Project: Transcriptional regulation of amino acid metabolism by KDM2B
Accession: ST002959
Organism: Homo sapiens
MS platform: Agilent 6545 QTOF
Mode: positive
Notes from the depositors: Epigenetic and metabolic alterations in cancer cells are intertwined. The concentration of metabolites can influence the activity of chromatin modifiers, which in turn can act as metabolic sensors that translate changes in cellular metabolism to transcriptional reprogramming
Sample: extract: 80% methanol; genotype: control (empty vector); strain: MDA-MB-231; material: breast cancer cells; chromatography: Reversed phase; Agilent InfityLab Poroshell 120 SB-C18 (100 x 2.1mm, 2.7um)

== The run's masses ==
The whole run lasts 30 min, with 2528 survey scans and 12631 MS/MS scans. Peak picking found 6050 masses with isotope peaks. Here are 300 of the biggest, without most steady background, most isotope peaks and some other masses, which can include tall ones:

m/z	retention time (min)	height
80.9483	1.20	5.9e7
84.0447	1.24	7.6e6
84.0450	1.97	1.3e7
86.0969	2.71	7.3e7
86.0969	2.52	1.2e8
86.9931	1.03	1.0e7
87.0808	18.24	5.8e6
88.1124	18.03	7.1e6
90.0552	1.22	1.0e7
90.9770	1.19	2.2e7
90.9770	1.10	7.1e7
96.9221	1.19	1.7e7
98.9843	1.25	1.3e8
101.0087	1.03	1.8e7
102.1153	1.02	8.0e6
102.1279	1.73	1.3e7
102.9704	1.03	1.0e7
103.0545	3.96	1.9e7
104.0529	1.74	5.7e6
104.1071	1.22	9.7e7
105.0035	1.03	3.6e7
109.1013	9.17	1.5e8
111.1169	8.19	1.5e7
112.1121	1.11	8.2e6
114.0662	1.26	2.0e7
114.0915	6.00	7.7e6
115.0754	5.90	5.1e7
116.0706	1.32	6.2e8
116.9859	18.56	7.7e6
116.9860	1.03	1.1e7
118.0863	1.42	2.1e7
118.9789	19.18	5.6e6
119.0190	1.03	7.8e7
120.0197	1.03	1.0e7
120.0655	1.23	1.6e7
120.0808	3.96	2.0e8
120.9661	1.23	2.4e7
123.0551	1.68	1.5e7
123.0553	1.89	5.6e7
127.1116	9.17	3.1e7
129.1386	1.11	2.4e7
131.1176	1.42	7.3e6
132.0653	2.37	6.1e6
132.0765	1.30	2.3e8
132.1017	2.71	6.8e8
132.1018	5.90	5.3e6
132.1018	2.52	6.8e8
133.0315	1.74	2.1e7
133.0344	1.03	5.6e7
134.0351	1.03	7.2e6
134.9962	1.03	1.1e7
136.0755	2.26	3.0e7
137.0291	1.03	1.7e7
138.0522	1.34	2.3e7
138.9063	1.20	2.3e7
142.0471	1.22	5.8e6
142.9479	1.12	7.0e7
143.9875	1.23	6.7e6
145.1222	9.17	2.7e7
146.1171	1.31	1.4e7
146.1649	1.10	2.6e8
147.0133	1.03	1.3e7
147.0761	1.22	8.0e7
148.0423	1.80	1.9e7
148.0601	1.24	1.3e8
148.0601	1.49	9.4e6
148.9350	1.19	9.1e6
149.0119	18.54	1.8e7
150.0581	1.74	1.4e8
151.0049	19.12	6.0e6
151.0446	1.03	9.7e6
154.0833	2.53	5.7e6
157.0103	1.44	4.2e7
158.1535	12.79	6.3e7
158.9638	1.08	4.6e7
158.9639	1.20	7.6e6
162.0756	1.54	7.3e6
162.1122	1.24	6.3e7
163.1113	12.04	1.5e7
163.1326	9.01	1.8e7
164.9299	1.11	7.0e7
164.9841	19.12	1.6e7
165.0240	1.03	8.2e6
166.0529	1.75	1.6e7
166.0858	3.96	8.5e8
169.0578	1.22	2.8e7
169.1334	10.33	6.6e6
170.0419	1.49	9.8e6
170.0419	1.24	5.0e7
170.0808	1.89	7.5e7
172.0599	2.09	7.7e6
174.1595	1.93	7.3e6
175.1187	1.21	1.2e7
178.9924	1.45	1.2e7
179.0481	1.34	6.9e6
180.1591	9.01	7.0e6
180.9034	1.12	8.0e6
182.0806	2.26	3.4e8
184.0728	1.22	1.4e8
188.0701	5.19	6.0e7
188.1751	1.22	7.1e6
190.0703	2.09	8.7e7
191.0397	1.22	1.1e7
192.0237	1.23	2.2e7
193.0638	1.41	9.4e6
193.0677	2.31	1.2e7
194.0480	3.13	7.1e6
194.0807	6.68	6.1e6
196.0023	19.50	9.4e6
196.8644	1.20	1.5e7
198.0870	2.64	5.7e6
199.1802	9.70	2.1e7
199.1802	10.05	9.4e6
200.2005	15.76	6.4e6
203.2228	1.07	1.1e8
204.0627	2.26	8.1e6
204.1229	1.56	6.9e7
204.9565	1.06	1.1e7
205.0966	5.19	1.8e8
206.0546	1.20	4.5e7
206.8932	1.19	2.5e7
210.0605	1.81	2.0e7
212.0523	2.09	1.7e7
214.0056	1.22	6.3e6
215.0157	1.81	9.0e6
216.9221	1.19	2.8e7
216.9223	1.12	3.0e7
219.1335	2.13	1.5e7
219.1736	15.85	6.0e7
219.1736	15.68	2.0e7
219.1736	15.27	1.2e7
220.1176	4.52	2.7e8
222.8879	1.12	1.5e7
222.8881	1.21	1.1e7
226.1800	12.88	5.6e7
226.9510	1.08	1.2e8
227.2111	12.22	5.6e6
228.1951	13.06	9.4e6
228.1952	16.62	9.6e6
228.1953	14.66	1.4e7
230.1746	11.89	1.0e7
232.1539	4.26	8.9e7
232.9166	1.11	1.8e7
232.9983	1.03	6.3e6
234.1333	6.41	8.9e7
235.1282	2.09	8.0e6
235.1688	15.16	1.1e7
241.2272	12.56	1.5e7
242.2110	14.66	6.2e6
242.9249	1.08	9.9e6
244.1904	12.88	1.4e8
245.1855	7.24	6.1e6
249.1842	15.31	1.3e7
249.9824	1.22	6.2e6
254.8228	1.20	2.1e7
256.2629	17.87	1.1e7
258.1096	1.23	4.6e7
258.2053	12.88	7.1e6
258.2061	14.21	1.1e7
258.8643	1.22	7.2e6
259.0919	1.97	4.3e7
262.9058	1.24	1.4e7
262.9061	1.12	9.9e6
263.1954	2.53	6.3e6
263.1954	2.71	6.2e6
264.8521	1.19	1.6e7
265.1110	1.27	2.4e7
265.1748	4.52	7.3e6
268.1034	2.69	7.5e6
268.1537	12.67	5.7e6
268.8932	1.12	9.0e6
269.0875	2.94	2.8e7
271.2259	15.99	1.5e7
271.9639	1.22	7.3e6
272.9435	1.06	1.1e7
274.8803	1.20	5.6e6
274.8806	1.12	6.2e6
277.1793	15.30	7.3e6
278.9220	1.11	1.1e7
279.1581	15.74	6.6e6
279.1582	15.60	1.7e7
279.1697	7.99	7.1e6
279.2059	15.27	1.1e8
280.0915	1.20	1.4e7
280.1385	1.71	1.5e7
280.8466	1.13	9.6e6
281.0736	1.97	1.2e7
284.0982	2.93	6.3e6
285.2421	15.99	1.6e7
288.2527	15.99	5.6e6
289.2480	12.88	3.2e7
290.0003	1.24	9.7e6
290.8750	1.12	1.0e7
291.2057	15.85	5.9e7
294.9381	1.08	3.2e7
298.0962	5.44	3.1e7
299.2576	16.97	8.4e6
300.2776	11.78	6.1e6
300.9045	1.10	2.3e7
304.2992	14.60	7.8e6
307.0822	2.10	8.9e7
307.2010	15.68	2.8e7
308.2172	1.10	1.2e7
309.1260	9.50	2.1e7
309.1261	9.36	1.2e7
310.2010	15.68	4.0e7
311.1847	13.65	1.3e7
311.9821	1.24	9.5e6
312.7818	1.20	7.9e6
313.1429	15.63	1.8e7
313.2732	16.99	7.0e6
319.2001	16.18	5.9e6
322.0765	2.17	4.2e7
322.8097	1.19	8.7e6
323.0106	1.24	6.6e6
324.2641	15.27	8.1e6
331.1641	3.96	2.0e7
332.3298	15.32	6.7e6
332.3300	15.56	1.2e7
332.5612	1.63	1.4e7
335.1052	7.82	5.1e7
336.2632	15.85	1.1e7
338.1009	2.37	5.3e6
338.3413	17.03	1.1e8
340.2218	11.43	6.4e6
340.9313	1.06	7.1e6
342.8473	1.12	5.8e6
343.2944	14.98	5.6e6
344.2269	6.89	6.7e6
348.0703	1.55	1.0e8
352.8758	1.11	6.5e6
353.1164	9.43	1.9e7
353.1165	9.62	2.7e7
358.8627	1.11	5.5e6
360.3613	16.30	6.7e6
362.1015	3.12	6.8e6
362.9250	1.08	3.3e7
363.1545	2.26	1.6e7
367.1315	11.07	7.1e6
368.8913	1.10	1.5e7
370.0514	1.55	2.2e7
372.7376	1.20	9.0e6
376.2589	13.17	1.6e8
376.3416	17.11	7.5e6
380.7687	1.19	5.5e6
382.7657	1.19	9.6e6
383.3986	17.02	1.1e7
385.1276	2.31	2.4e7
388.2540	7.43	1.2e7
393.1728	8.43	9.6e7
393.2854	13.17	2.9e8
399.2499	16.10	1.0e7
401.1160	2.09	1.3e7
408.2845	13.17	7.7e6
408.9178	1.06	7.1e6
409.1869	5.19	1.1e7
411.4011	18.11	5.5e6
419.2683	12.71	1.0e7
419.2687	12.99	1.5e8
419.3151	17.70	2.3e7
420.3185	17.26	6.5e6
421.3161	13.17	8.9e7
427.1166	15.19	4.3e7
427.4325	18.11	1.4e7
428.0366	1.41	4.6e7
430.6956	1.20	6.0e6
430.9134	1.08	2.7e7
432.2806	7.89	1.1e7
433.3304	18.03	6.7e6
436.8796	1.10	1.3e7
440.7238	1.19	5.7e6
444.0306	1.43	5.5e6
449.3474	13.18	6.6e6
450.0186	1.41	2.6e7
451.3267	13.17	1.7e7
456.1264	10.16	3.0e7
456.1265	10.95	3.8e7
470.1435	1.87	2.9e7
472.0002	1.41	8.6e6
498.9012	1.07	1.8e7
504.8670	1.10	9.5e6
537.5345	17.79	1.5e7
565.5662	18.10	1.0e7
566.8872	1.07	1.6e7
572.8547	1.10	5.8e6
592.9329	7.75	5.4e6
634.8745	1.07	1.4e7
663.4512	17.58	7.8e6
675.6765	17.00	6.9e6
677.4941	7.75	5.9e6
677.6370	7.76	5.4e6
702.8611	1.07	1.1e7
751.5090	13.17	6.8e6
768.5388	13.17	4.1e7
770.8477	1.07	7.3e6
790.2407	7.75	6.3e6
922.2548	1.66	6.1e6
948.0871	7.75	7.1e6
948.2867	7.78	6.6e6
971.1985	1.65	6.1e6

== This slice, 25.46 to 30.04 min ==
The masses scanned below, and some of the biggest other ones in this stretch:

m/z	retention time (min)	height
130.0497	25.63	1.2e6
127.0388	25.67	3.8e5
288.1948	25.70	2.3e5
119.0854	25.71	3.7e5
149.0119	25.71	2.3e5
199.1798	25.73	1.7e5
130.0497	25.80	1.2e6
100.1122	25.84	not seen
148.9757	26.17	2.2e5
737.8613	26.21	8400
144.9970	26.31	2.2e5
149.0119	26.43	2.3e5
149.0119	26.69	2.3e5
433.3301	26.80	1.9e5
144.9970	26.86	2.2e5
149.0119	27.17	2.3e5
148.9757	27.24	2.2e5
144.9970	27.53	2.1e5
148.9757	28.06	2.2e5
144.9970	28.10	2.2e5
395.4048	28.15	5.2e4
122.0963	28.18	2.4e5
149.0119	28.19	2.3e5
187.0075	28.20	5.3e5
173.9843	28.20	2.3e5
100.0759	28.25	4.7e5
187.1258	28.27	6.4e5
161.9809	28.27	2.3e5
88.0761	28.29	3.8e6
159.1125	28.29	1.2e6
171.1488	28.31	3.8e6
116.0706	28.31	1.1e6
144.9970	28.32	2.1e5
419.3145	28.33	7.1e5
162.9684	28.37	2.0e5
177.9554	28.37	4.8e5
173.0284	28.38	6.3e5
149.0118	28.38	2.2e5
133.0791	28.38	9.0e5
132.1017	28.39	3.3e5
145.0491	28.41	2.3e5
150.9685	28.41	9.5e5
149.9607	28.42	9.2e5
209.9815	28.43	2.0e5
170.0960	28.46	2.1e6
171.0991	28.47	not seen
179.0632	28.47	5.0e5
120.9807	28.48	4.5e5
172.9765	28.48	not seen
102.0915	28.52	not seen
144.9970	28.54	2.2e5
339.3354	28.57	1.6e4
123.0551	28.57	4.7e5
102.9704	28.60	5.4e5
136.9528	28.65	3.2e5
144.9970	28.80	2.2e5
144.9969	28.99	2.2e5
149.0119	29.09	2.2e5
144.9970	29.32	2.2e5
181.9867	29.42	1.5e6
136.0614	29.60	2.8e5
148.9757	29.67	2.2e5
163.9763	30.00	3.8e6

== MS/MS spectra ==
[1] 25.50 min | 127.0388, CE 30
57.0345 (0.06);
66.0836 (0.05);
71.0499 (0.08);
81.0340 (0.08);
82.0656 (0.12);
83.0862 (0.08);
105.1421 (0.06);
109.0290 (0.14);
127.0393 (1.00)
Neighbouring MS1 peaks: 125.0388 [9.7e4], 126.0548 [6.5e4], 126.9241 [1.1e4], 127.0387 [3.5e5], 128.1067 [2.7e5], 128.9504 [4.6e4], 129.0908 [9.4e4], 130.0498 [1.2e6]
Composition C6H7O3+; not identified further. Estimated probability 0.99.
Peak assignments:
m/z 127.0393 C6H7O3+ precursor
m/z 109.0290 C6H5O2+ (H2O lost)
m/z 81.0340 C5H5O+ (CH2O2 lost)
m/z 71.0499 C4H7O+ (C2O2 lost)
m/z 57.0345 C3H5O+ (C3H2O2 lost)

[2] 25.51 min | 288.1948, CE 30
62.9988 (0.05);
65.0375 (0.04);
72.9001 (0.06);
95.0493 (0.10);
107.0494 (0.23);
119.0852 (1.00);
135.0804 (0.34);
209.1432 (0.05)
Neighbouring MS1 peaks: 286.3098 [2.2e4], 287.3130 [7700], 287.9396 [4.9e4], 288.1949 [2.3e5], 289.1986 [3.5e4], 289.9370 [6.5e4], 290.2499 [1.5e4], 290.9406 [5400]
C18H26NO2+; most likely C18H22O2 as [M+NH4]+. No structure assigned. Estimated probability 0.97.
Peak assignments:
m/z 135.0804 C9H11O+
m/z 119.0852 C9H11+
m/z 107.0494 C7H7O+
m/z 95.0493 C6H7O+
Structure candidates for C18H22O2 [M+NH4]+, most likely first:
Dicumyl peroxide, CC(C)(OOC(C)(C)c1ccccc1)c1ccccc1, p=0.10
not listed, p=0.90

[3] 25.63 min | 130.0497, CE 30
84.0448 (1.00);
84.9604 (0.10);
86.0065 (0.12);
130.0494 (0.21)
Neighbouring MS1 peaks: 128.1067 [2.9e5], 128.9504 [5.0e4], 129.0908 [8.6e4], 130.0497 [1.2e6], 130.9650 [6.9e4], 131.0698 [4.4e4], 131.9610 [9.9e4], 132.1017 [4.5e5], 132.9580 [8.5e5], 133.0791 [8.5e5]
Composition C5H8NO3+; not identified further. Estimated probability 0.99.
Peak assignments:
m/z 130.0494 C5H8NO3+ precursor
m/z 84.0448 C4H6NO+ (CH2O2 lost)

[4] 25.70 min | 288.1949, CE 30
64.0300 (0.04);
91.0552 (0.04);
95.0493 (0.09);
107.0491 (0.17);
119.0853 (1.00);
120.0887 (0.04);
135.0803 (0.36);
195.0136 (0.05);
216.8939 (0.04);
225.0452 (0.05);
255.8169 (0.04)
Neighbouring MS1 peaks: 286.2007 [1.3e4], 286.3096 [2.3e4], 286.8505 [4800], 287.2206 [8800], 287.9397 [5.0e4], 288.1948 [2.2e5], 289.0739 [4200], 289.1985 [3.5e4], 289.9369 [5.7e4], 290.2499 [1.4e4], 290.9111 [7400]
C18H26NO2+; most likely C18H22O2 as [M+NH4]+. No structure assigned. Estimated probability 0.98. Likely class: Benzene and substituted derivatives.
Peak assignments:
m/z 135.0803 C9H11O+
m/z 119.0853 C9H11+
m/z 107.0491 C7H7O+
m/z 95.0493 C6H7O+
m/z 91.0552 C7H7+
Structure candidates for C18H22O2 [M+NH4]+, most likely first:
Dicumyl peroxide, CC(C)(OOC(C)(C)c1ccccc1)c1ccccc1, p=0.10
not listed, p=0.90

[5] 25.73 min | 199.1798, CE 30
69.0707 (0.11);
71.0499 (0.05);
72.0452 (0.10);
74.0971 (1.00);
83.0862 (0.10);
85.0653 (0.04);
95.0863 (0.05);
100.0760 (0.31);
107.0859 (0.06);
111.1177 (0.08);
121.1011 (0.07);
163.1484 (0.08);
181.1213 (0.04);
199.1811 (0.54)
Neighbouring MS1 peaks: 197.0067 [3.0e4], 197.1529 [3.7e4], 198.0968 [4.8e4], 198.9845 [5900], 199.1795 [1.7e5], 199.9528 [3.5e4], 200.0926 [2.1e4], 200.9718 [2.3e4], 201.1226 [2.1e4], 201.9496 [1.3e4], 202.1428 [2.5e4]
C11H23N2O+; most likely C11H22N2O as [M+H]+. No structure assigned. Estimated probability 0.96.
Peak assignments:
m/z 199.1811 C11H23N2O+ precursor
m/z 121.1011 C9H13+
m/z 111.1177 C8H15+ (C3H8N2O lost)
m/z 107.0859 C8H11+
m/z 100.0760 C5H10NO+ (C6H13N lost)
m/z 95.0863 C7H11+
m/z 85.0653 C5H9O+
m/z 83.0862 C6H11+
m/z 74.0971 C4H12N+
m/z 72.0452 C3H6NO+
m/z 71.0499 C4H7O+
m/z 69.0707 C5H9+
Structure candidates for C11H22N2O [M+H]+, most likely first:
3-cyclohexyl-1,1-diethylurea, CCN(CC)C(=O)NC1CCCCC1, p=0.26
not listed, p=0.74

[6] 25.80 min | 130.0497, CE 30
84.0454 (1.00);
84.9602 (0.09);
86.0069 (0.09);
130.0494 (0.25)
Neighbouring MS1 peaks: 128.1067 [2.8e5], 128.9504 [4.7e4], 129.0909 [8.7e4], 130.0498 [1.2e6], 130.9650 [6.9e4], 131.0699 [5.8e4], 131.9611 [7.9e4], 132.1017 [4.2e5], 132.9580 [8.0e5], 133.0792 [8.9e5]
Composition C5H8NO3+; not identified further. Estimated probability 0.99. Likely class: Carboxylic acids and derivatives.
Peak assignments:
m/z 130.0494 C5H8NO3+ precursor
m/z 84.0454 C4H6NO+ (CH2O2 lost)

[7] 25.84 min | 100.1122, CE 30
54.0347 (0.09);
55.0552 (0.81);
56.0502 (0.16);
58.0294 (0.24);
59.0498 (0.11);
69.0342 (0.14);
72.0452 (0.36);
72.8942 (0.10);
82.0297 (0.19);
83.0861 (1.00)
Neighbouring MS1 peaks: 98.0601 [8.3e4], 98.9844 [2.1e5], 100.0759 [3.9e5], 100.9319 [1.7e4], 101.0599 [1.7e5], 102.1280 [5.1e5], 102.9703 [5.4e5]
C6H14N+; most likely C6H13N as [M+H]+. No structure assigned. Estimated probability 0.96.
Peak assignments:
m/z 83.0861 C6H11+ (NH3 lost)
m/z 56.0502 C3H6N+ (C3H8 lost)
m/z 55.0552 C4H7+ (C2H7N lost)
Structure candidates for C6H13N [M+H]+, most likely first:
Cyclohexylamine, NC1CCCCC1, p=0.43
not listed, p=0.57

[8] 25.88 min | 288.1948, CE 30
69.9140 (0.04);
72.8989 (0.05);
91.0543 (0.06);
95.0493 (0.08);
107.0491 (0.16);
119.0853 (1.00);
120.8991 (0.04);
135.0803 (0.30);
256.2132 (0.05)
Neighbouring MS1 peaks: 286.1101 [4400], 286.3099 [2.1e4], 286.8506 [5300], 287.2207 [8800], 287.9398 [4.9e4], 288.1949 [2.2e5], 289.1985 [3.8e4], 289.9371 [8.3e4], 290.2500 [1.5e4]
C18H26NO2+; most likely C18H22O2 as [M+NH4]+. No structure assigned. Estimated probability 0.97.
Peak assignments:
m/z 135.0803 C9H11O+
m/z 119.0853 C9H11+
m/z 107.0491 C7H7O+
m/z 95.0493 C6H7O+
m/z 91.0543 C7H7+
Structure candidates for C18H22O2 [M+NH4]+, most likely first:
Dicumyl peroxide, CC(C)(OOC(C)(C)c1ccccc1)c1ccccc1, p=0.10
not listed, p=0.90

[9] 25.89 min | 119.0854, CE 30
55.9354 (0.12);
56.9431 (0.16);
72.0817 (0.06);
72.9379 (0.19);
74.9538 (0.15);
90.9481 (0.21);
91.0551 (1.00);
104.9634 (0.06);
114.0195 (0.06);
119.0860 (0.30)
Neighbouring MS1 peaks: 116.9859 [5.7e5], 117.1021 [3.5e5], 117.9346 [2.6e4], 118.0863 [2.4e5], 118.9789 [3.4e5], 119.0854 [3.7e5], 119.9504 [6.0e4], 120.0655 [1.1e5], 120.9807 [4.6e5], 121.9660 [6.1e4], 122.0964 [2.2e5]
Composition C9H11+; not identified further. May be an in-source fragment. Estimated probability 0.98.
Peak assignments:
m/z 119.0860 C9H11+ precursor
m/z 91.0551 C7H7+ (C2H4 lost)

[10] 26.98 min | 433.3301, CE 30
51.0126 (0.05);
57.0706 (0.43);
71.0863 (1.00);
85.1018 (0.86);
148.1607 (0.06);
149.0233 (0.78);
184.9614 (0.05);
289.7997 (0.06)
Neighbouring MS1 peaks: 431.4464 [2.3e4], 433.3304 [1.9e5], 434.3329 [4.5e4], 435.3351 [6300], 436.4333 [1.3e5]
Composition C27H45O4+; not identified further. Estimated probability 1.00. Likely class: Benzene and substituted derivatives.
Peak assignments:
m/z 149.0233 C8H5O3+
m/z 85.1018 C6H13+
m/z 71.0863 C5H11+
m/z 57.0706 C4H9+

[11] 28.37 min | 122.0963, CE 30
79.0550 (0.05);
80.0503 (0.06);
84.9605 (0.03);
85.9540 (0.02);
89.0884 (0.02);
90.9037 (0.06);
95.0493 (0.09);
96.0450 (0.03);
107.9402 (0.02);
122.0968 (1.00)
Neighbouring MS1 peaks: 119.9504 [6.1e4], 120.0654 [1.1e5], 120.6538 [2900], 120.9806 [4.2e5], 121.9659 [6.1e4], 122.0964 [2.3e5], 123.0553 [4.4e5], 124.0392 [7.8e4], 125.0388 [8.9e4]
Best ion formula, uncertain: C8H12N+.

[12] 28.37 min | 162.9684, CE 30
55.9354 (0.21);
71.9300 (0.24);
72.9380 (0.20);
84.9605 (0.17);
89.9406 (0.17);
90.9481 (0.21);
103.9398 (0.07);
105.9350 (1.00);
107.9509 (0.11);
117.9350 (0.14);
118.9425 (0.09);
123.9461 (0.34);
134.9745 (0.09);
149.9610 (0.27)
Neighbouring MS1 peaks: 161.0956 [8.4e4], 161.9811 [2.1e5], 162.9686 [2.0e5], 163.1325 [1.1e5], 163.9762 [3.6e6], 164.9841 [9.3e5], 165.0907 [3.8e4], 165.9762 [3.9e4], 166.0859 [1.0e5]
Reads as inorganic or metal-containing ion. Estimated probability 0.80.

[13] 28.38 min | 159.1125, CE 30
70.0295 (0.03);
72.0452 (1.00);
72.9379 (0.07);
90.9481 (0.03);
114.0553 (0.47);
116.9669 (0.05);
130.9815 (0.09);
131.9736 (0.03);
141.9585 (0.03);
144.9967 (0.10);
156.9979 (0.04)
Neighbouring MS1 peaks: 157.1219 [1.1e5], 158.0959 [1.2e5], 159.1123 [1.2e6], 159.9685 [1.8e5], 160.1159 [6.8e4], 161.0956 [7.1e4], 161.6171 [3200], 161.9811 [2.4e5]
Tentatively N,N-dimethylmorpholine-4-carboxamide, CN(C)C(=O)N1CCOCC1 or a related isomer (C7H14N2O2, [M+H]+). Estimated probability 0.51.
Peak assignments:
m/z 114.0553 C5H8NO2+ (C2H7N lost)
m/z 72.0452 C3H6NO+ (C4H9NO lost)
Structure candidates for C7H14N2O2 [M+H]+, most likely first:
N,N-dimethylmorpholine-4-carboxamide, CN(C)C(=O)N1CCOCC1, p=0.48
not listed, p=0.52

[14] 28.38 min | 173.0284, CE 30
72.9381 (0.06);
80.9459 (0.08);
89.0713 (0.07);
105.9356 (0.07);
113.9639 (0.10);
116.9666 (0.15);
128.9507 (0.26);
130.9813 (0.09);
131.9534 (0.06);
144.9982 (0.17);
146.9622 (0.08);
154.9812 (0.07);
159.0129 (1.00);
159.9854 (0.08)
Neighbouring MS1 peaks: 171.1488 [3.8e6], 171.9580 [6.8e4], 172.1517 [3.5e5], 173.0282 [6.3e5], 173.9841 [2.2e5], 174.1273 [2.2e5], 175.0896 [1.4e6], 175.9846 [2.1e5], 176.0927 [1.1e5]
Reads as inorganic or metal-containing ion. Estimated probability 0.80.

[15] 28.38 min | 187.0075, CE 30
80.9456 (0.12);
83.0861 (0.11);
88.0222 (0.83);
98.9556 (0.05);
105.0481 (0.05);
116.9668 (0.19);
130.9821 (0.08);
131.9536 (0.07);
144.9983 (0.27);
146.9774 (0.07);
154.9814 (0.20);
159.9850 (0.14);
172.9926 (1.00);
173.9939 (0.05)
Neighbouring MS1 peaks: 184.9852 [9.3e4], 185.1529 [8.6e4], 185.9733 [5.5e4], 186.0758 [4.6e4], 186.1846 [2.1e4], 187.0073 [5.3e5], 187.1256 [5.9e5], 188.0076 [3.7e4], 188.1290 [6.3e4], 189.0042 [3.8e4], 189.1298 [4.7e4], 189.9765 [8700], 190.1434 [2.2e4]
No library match. No formula scored well. The spectrum may be mixed.

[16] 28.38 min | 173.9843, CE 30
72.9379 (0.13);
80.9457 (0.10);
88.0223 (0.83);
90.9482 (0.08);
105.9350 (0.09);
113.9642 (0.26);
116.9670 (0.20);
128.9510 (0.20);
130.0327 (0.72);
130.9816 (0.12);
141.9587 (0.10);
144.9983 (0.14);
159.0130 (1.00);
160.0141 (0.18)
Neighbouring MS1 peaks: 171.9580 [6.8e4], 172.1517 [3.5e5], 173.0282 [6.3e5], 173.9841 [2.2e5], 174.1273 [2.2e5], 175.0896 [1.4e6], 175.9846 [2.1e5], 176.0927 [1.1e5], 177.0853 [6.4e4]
Reads as inorganic or metal-containing ion. A better scan would help confirm this. Estimated probability 0.78. The spectrum may be mixed.

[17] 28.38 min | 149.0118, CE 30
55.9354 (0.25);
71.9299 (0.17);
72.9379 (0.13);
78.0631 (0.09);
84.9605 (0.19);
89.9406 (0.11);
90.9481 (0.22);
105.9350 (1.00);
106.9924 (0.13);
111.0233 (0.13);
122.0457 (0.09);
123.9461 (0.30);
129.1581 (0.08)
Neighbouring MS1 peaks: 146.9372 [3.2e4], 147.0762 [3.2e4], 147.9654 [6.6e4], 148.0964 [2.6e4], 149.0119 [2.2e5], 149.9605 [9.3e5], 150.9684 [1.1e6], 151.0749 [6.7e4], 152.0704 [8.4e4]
Reads as inorganic or metal-containing ion. Estimated probability 0.80.

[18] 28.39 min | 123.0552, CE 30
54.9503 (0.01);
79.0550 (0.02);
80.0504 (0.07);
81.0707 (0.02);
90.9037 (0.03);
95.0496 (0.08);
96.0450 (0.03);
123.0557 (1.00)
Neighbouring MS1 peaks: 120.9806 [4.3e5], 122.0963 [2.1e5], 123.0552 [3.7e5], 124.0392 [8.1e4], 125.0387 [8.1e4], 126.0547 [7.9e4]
Composition C6H7N2O+; not identified further.

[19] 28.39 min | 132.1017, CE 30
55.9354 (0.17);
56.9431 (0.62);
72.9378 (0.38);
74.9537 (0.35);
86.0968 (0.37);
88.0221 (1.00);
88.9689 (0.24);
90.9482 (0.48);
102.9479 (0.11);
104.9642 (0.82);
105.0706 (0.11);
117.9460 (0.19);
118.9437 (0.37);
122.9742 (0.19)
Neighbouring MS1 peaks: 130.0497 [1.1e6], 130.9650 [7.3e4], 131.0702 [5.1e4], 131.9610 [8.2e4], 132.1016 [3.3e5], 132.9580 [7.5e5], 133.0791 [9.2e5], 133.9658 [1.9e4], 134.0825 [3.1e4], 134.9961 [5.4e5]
Composition C6H14NO2+; not identified further. Much of the strong signal is not assigned to this ion.

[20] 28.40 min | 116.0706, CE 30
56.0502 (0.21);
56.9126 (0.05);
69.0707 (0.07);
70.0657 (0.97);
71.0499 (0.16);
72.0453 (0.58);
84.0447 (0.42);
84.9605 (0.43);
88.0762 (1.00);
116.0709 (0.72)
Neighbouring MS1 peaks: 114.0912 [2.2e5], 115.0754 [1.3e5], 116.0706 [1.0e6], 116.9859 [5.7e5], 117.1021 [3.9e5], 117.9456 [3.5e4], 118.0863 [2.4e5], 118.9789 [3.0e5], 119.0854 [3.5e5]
C5H10NO2+; most likely C5H9NO2 as [M+H]+. No structure assigned. Estimated probability 0.77.
Peak assignments:
m/z 116.0709 C5H10NO2+ precursor
m/z 88.0762 C4H10NO+ (CO lost)
m/z 84.0447 C4H6NO+ (CH4O lost)
m/z 72.0453 C3H6NO+ (C2H4O lost)
m/z 71.0499 C4H7O+ (CH3NO lost)
m/z 70.0657 C4H8N+ (CH2O2 lost)
m/z 56.0502 C3H6N+ (C2H4O2 lost)

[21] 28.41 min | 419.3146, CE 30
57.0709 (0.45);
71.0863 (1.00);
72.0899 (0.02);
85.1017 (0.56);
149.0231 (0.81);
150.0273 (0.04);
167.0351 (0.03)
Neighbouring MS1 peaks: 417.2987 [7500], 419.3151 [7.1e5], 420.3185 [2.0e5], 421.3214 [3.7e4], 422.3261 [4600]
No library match. No formula scored well. By mass alone: 85.1017 C6H13+, 71.0863 C5H11+.

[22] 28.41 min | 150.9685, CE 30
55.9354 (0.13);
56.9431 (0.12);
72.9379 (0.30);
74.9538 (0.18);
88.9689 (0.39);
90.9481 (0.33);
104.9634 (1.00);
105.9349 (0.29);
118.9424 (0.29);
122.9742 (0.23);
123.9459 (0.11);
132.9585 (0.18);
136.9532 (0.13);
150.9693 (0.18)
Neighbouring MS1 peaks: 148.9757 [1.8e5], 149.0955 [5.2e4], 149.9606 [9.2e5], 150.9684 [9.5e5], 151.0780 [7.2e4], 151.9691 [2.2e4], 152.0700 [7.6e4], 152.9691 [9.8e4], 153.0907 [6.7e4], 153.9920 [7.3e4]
Reads as inorganic or metal-containing ion. Estimated probability 0.80.

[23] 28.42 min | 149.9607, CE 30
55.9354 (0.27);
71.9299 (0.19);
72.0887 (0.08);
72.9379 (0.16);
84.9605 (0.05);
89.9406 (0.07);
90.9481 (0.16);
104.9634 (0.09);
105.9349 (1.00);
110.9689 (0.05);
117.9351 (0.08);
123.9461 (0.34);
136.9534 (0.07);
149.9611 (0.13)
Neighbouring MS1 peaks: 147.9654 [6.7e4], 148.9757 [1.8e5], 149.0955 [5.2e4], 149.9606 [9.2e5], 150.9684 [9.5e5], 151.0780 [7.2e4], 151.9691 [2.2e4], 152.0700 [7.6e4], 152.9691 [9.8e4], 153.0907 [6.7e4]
Reads as inorganic or metal-containing ion. Estimated probability 0.80.

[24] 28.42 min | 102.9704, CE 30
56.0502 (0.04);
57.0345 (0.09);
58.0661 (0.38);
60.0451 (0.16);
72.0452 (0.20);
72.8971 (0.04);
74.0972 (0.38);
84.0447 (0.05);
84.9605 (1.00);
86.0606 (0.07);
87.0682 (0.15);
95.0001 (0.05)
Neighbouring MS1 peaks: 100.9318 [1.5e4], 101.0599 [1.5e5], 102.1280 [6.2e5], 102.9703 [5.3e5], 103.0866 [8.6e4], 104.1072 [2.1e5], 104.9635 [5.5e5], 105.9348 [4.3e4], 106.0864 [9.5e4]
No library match. No formula scored well. Losses from the precursor: H2O to 84.9605.

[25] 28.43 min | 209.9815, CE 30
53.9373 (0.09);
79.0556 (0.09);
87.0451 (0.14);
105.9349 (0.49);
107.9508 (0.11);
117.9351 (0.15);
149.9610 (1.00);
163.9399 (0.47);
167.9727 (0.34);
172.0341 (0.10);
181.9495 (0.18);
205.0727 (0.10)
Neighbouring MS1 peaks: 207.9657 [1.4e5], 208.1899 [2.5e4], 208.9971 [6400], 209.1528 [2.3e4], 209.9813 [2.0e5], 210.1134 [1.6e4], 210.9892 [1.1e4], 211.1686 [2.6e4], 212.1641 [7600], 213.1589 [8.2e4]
Reads as inorganic or metal-containing ion. Estimated probability 0.80.

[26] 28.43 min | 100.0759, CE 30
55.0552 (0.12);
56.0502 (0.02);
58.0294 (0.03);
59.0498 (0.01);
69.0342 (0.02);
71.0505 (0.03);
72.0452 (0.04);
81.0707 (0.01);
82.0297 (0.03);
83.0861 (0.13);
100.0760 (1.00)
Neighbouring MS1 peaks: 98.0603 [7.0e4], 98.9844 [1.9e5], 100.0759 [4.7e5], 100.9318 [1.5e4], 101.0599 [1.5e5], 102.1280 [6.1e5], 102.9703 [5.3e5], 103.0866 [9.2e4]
Best ion formula, uncertain: C5H10NO+. Estimated probability 0.85.
Peak assignments:
m/z 100.0760 C5H10NO+ precursor
m/z 72.0452 C3H6NO+ (C2H4 lost)
m/z 69.0342 C4H5O+ (CH5N lost)
m/z 59.0498 C3H7O+ (C2H3N lost)
m/z 58.0294 C2H4NO+ (C3H6 lost)
m/z 56.0502 C3H6N+ (C2H4O lost)
m/z 55.0552 C4H7+ (CH3NO lost)

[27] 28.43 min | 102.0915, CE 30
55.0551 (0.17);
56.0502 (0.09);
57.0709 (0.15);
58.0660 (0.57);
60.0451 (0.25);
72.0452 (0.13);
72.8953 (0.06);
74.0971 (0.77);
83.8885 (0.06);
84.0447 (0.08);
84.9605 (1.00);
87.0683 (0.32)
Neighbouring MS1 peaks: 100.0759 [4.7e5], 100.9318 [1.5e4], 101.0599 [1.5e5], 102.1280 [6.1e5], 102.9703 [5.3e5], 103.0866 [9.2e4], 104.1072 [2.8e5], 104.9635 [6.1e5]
Best ion formula, uncertain: C5H12NO+. Estimated probability 0.84.
Peak assignments:
m/z 74.0971 C4H12N+ (CO lost)
m/z 72.0452 C3H6NO+ (C2H6 lost)
m/z 60.0451 C2H6NO+ (C3H6 lost)
m/z 58.0660 C3H8N+ (C2H4O lost)
m/z 57.0709 C4H9+ (CH3NO lost)
m/z 56.0502 C3H6N+ (C2H6O lost)
m/z 55.0551 C4H7+ (CH5NO lost)

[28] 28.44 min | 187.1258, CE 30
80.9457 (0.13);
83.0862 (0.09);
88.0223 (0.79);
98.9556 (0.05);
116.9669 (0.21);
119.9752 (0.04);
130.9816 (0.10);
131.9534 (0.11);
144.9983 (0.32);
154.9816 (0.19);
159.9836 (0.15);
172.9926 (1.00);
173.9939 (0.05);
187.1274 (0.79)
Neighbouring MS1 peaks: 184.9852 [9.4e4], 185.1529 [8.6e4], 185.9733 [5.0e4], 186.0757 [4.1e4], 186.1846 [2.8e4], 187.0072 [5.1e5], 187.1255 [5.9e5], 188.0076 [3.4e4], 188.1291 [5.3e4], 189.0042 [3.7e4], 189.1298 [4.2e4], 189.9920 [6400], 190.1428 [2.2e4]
C9H19N2S+; most likely C9H18N2S as [M+H]+. No structure assigned. Much of the strong signal is not assigned to this ion.

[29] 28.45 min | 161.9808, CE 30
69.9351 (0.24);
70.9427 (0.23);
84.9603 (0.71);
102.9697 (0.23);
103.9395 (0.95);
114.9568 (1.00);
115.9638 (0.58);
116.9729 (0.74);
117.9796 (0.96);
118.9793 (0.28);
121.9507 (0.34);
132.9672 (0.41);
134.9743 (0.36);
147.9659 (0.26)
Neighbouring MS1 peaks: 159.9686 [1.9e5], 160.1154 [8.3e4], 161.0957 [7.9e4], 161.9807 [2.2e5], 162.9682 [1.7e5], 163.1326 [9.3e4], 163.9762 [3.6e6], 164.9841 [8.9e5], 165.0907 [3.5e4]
Reads as inorganic or metal-containing ion. Estimated probability 0.80.

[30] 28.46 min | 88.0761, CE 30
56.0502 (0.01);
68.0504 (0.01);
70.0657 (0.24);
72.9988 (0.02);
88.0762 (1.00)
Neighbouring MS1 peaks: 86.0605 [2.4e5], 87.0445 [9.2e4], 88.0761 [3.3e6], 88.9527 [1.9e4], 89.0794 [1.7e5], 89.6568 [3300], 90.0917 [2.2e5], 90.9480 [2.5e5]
Composition C4H10NO+; not identified further. Estimated probability 0.92.
Peak assignments:
m/z 88.0762 C4H10NO+ precursor
m/z 70.0657 C4H8N+ (H2O lost)
Structure candidates, most likely first:
Diethanolamine, OCCNCCO as [M+H-H2O]+, p=0.28
1,2-dimethylaziridin-2-ol, CN1CC1(C)O as [M+H]+, p=0.05
2-(1-Aziridinyl)ethanol, OCCN1CC1 as [M+H]+, p=0.04
not listed, p=0.63

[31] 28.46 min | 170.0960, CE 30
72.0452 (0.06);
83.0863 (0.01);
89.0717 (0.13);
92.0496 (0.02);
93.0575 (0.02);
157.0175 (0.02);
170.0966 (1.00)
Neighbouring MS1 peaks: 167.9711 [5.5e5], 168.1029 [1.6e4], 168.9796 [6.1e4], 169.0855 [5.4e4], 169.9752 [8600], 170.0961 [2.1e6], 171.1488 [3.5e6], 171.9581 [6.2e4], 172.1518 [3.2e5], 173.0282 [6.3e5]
Composition C12H12N+; not identified further.

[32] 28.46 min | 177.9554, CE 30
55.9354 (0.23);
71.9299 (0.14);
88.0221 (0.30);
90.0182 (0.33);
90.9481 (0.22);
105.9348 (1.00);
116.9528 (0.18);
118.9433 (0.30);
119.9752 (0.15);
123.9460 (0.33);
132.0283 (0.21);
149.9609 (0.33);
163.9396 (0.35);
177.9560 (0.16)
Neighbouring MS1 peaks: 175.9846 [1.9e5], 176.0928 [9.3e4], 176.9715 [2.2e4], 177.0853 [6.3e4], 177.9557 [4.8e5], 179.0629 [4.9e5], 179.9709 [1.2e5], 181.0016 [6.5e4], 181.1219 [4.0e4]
Reads as inorganic or metal-containing ion. Estimated probability 0.80.

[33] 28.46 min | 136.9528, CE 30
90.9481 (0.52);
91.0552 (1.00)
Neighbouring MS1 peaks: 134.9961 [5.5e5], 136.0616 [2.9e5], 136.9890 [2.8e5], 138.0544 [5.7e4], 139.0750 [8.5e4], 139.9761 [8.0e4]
Probably not a sample metabolite as such: iron adduct ion, FeCH5O4+. A better scan would help confirm this. Estimated probability 0.93.

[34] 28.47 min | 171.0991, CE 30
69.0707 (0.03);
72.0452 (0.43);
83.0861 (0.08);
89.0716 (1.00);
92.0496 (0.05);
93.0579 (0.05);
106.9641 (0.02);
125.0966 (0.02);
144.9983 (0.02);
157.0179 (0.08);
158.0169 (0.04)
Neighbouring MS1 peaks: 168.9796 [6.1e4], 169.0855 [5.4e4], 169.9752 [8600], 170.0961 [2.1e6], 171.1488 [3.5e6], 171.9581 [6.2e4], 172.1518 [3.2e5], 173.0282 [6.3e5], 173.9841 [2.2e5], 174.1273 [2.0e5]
Composition C12H12N+; not identified further. What was isolated is the M+1 isotope of that ion.

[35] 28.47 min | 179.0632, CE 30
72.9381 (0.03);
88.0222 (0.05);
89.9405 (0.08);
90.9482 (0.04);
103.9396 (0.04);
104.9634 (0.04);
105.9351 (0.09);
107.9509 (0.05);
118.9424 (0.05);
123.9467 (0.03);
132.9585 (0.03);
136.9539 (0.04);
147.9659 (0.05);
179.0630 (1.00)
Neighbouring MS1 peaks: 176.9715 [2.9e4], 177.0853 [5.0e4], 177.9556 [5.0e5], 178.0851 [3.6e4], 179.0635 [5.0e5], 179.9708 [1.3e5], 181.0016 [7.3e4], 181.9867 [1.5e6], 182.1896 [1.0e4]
Reads as inorganic or metal-containing ion. Estimated probability 0.80.

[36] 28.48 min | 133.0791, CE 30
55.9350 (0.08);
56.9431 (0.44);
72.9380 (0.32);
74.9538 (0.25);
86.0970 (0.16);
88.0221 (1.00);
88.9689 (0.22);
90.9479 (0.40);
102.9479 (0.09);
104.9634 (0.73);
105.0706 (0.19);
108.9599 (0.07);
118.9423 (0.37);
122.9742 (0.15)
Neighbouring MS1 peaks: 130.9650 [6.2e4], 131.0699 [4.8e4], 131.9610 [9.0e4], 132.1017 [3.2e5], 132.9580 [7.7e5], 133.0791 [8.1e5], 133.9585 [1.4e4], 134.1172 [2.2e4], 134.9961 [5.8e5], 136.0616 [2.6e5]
Best ion formula, uncertain: C5H13N2S+. Much of the strong signal is not assigned to this ion.

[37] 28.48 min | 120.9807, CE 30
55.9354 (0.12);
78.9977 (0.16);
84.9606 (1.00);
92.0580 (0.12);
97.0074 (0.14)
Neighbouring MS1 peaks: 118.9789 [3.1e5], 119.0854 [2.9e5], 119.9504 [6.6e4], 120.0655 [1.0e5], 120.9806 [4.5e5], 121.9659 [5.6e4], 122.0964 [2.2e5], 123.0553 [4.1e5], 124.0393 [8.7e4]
Reads as inorganic or metal-containing ion. A better scan would help confirm this. Estimated probability 0.78.

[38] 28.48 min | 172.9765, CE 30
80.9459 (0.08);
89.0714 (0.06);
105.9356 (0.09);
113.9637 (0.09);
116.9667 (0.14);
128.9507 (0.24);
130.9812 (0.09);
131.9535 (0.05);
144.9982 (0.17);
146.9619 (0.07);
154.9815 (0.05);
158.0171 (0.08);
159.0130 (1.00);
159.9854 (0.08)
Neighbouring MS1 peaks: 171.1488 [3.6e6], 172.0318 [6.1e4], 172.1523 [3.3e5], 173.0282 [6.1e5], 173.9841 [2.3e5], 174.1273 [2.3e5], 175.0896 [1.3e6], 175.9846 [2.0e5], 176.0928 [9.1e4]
Reads as inorganic or metal-containing ion. Estimated probability 0.80.

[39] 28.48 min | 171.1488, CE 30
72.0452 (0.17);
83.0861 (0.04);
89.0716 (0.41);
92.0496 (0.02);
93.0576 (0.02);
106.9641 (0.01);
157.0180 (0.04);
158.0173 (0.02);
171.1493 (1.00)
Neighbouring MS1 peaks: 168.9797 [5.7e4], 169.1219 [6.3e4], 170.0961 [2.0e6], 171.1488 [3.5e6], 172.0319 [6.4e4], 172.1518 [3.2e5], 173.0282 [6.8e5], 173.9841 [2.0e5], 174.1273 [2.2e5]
Tentatively 3-Cyclohexyl-1,1-dimethylurea, CN(C)C(=O)NC1CCCCC1 (C9H18N2O, [M+H]+). Estimated probability 0.65.
Peak assignments:
m/z 171.1493 C9H19N2O+ precursor
m/z 92.0496 C6H6N+
m/z 89.0716 C3H9N2O+ (C6H10 lost)
m/z 83.0861 C6H11+ (C3H8N2O lost)
m/z 72.0452 C3H6NO+ (C6H13N lost)
Structure candidates for C9H18N2O [M+H]+, most likely first:
3-Cyclohexyl-1,1-dimethylurea, CN(C)C(=O)NC1CCCCC1, p=0.65
not listed, p=0.35

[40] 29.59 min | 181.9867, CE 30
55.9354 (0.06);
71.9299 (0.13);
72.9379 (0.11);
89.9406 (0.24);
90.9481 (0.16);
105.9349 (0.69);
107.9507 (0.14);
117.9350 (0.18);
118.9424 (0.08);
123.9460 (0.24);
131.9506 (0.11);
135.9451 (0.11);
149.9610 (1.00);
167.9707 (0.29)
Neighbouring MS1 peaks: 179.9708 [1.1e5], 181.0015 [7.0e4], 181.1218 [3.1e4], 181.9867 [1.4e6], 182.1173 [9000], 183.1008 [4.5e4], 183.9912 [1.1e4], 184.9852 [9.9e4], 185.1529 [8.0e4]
Reads as inorganic or metal-containing ion. Estimated probability 0.80.

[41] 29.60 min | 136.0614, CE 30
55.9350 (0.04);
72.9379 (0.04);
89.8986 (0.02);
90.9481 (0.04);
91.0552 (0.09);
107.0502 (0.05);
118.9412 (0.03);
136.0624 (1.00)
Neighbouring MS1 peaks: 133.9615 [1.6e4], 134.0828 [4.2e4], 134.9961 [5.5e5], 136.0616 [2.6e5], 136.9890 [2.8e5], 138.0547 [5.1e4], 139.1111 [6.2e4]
Best ion formula, uncertain: C5H6N5+. May be an in-source fragment.

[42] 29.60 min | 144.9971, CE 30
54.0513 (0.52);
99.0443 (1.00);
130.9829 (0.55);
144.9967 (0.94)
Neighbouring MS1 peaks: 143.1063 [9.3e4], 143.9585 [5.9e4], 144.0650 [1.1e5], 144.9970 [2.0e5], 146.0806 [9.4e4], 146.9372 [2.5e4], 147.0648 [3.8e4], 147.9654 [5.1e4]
Reads as inorganic or metal-containing ion. A better scan would help confirm this. Estimated probability 0.78.

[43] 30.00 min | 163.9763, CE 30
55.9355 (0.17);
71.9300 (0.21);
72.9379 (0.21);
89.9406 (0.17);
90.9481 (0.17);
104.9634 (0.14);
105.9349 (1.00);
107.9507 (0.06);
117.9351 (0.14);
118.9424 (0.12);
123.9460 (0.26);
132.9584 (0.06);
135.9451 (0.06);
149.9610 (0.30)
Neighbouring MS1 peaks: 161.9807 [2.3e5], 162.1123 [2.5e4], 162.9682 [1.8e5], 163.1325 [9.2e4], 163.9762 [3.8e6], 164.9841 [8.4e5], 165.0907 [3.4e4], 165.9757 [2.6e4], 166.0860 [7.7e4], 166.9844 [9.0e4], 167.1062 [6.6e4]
Reads as inorganic or metal-containing ion. Estimated probability 0.80.

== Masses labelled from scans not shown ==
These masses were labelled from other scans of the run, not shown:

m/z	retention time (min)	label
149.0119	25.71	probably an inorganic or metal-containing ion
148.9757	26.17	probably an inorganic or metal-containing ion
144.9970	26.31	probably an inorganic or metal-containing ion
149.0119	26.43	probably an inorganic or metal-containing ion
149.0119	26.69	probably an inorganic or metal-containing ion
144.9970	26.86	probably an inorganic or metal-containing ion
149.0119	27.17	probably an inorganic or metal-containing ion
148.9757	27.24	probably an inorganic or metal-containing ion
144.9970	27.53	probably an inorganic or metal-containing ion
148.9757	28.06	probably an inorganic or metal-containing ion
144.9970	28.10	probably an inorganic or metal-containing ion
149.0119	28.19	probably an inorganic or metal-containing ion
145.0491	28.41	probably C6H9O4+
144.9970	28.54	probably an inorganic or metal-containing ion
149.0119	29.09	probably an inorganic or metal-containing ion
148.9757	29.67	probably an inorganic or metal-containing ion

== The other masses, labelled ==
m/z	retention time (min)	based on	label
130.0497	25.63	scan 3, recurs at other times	C5H8NO3+ (perhaps background, or a peak's tail)
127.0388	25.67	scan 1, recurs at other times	C6H7O3+ (perhaps background, or a peak's tail)
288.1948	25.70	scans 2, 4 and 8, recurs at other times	probably C18H22O2 [M+NH4]+ (perhaps background, or a peak's tail)
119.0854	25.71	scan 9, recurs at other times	probably C9H11+ (perhaps background, or a peak's tail)
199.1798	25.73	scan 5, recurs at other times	probably C11H22N2O [M+H]+ (perhaps background, or a peak's tail)
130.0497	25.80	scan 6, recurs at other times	C5H8NO3+ (perhaps background, or a peak's tail)
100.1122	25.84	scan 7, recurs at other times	probably C6H13N [M+H]+ (not in the survey scan, so doubtful) (perhaps background, or a peak's tail)
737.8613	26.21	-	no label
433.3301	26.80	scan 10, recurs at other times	C27H45O4+ (perhaps background, or a peak's tail)
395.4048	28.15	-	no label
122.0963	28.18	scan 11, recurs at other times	tentatively C8H12N+ (perhaps background, or a peak's tail)
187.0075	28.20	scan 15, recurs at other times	no label (perhaps background, or a peak's tail)
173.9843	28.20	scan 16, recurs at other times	probably an inorganic or metal-containing ion (perhaps background, or a peak's tail)
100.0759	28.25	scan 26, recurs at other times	tentatively C5H10NO+ (perhaps background, or a peak's tail)
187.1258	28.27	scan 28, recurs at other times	probably C9H18N2S [M+H]+ (the spectrum may be mixed) (perhaps background, or a peak's tail)
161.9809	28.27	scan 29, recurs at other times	probably an inorganic or metal-containing ion (perhaps background, or a peak's tail)
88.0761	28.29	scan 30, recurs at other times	C4H10NO+ (perhaps background, or a peak's tail)
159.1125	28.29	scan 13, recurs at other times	tentatively N,N-dimethylmorpholine-4-carboxamide or an isomer, C7H14N2O2 [M+H]+ (perhaps background, or a peak's tail)
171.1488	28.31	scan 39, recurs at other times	tentatively 3-Cyclohexyl-1,1-dimethylurea, C9H18N2O [M+H]+ (perhaps background, or a peak's tail)
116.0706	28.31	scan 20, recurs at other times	probably C5H9NO2 [M+H]+ (perhaps background, or a peak's tail)
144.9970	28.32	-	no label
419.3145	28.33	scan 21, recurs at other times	no label (perhaps background, or a peak's tail)
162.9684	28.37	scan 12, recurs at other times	probably an inorganic or metal-containing ion (perhaps background, or a peak's tail)
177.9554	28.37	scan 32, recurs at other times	probably an inorganic or metal-containing ion (perhaps background, or a peak's tail)
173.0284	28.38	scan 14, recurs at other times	probably an inorganic or metal-containing ion (perhaps background, or a peak's tail)
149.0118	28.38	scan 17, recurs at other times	probably an inorganic or metal-containing ion (perhaps background, or a peak's tail)
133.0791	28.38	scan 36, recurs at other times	tentatively C5H13N2S+ (the spectrum may be mixed) (perhaps background, or a peak's tail)
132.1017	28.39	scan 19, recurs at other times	probably C6H14NO2+ (the spectrum may be mixed) (perhaps background, or a peak's tail)
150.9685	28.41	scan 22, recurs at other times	probably an inorganic or metal-containing ion (perhaps background, or a peak's tail)
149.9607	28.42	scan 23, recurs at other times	probably an inorganic or metal-containing ion (perhaps background, or a peak's tail)
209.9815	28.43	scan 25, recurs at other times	probably an inorganic or metal-containing ion (perhaps background, or a peak's tail)
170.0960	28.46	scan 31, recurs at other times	probably C12H12N+ (perhaps background, or a peak's tail)
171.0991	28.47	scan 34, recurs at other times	perhaps an isotope peak of C12H12N+ (not in the survey scan, so doubtful) (perhaps background, or a peak's tail)
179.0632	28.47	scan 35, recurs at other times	probably an inorganic or metal-containing ion (perhaps background, or a peak's tail)
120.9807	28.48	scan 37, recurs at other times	probably an inorganic or metal-containing ion (perhaps background, or a peak's tail)
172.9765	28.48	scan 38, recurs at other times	probably an inorganic or metal-containing ion (not in the survey scan, so doubtful) (perhaps background, or a peak's tail)
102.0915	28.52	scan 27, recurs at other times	tentatively C5H12NO+ (not in the survey scan, so doubtful) (perhaps background, or a peak's tail)
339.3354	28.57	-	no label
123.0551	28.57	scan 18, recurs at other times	probably C6H7N2O+ (perhaps background, or a peak's tail)
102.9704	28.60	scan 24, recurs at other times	no label (perhaps background, or a peak's tail)
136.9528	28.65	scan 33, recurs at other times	probably an iron adduct ion (perhaps background, or a peak's tail)
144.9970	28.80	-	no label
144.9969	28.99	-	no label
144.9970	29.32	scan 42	probably an inorganic or metal-containing ion
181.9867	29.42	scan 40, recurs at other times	probably an inorganic or metal-containing ion (perhaps background, or a peak's tail)
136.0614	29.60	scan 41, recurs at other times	tentatively C5H6N5+ (perhaps background, or a peak's tail)
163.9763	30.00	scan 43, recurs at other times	probably an inorganic or metal-containing ion (perhaps background, or a peak's tail)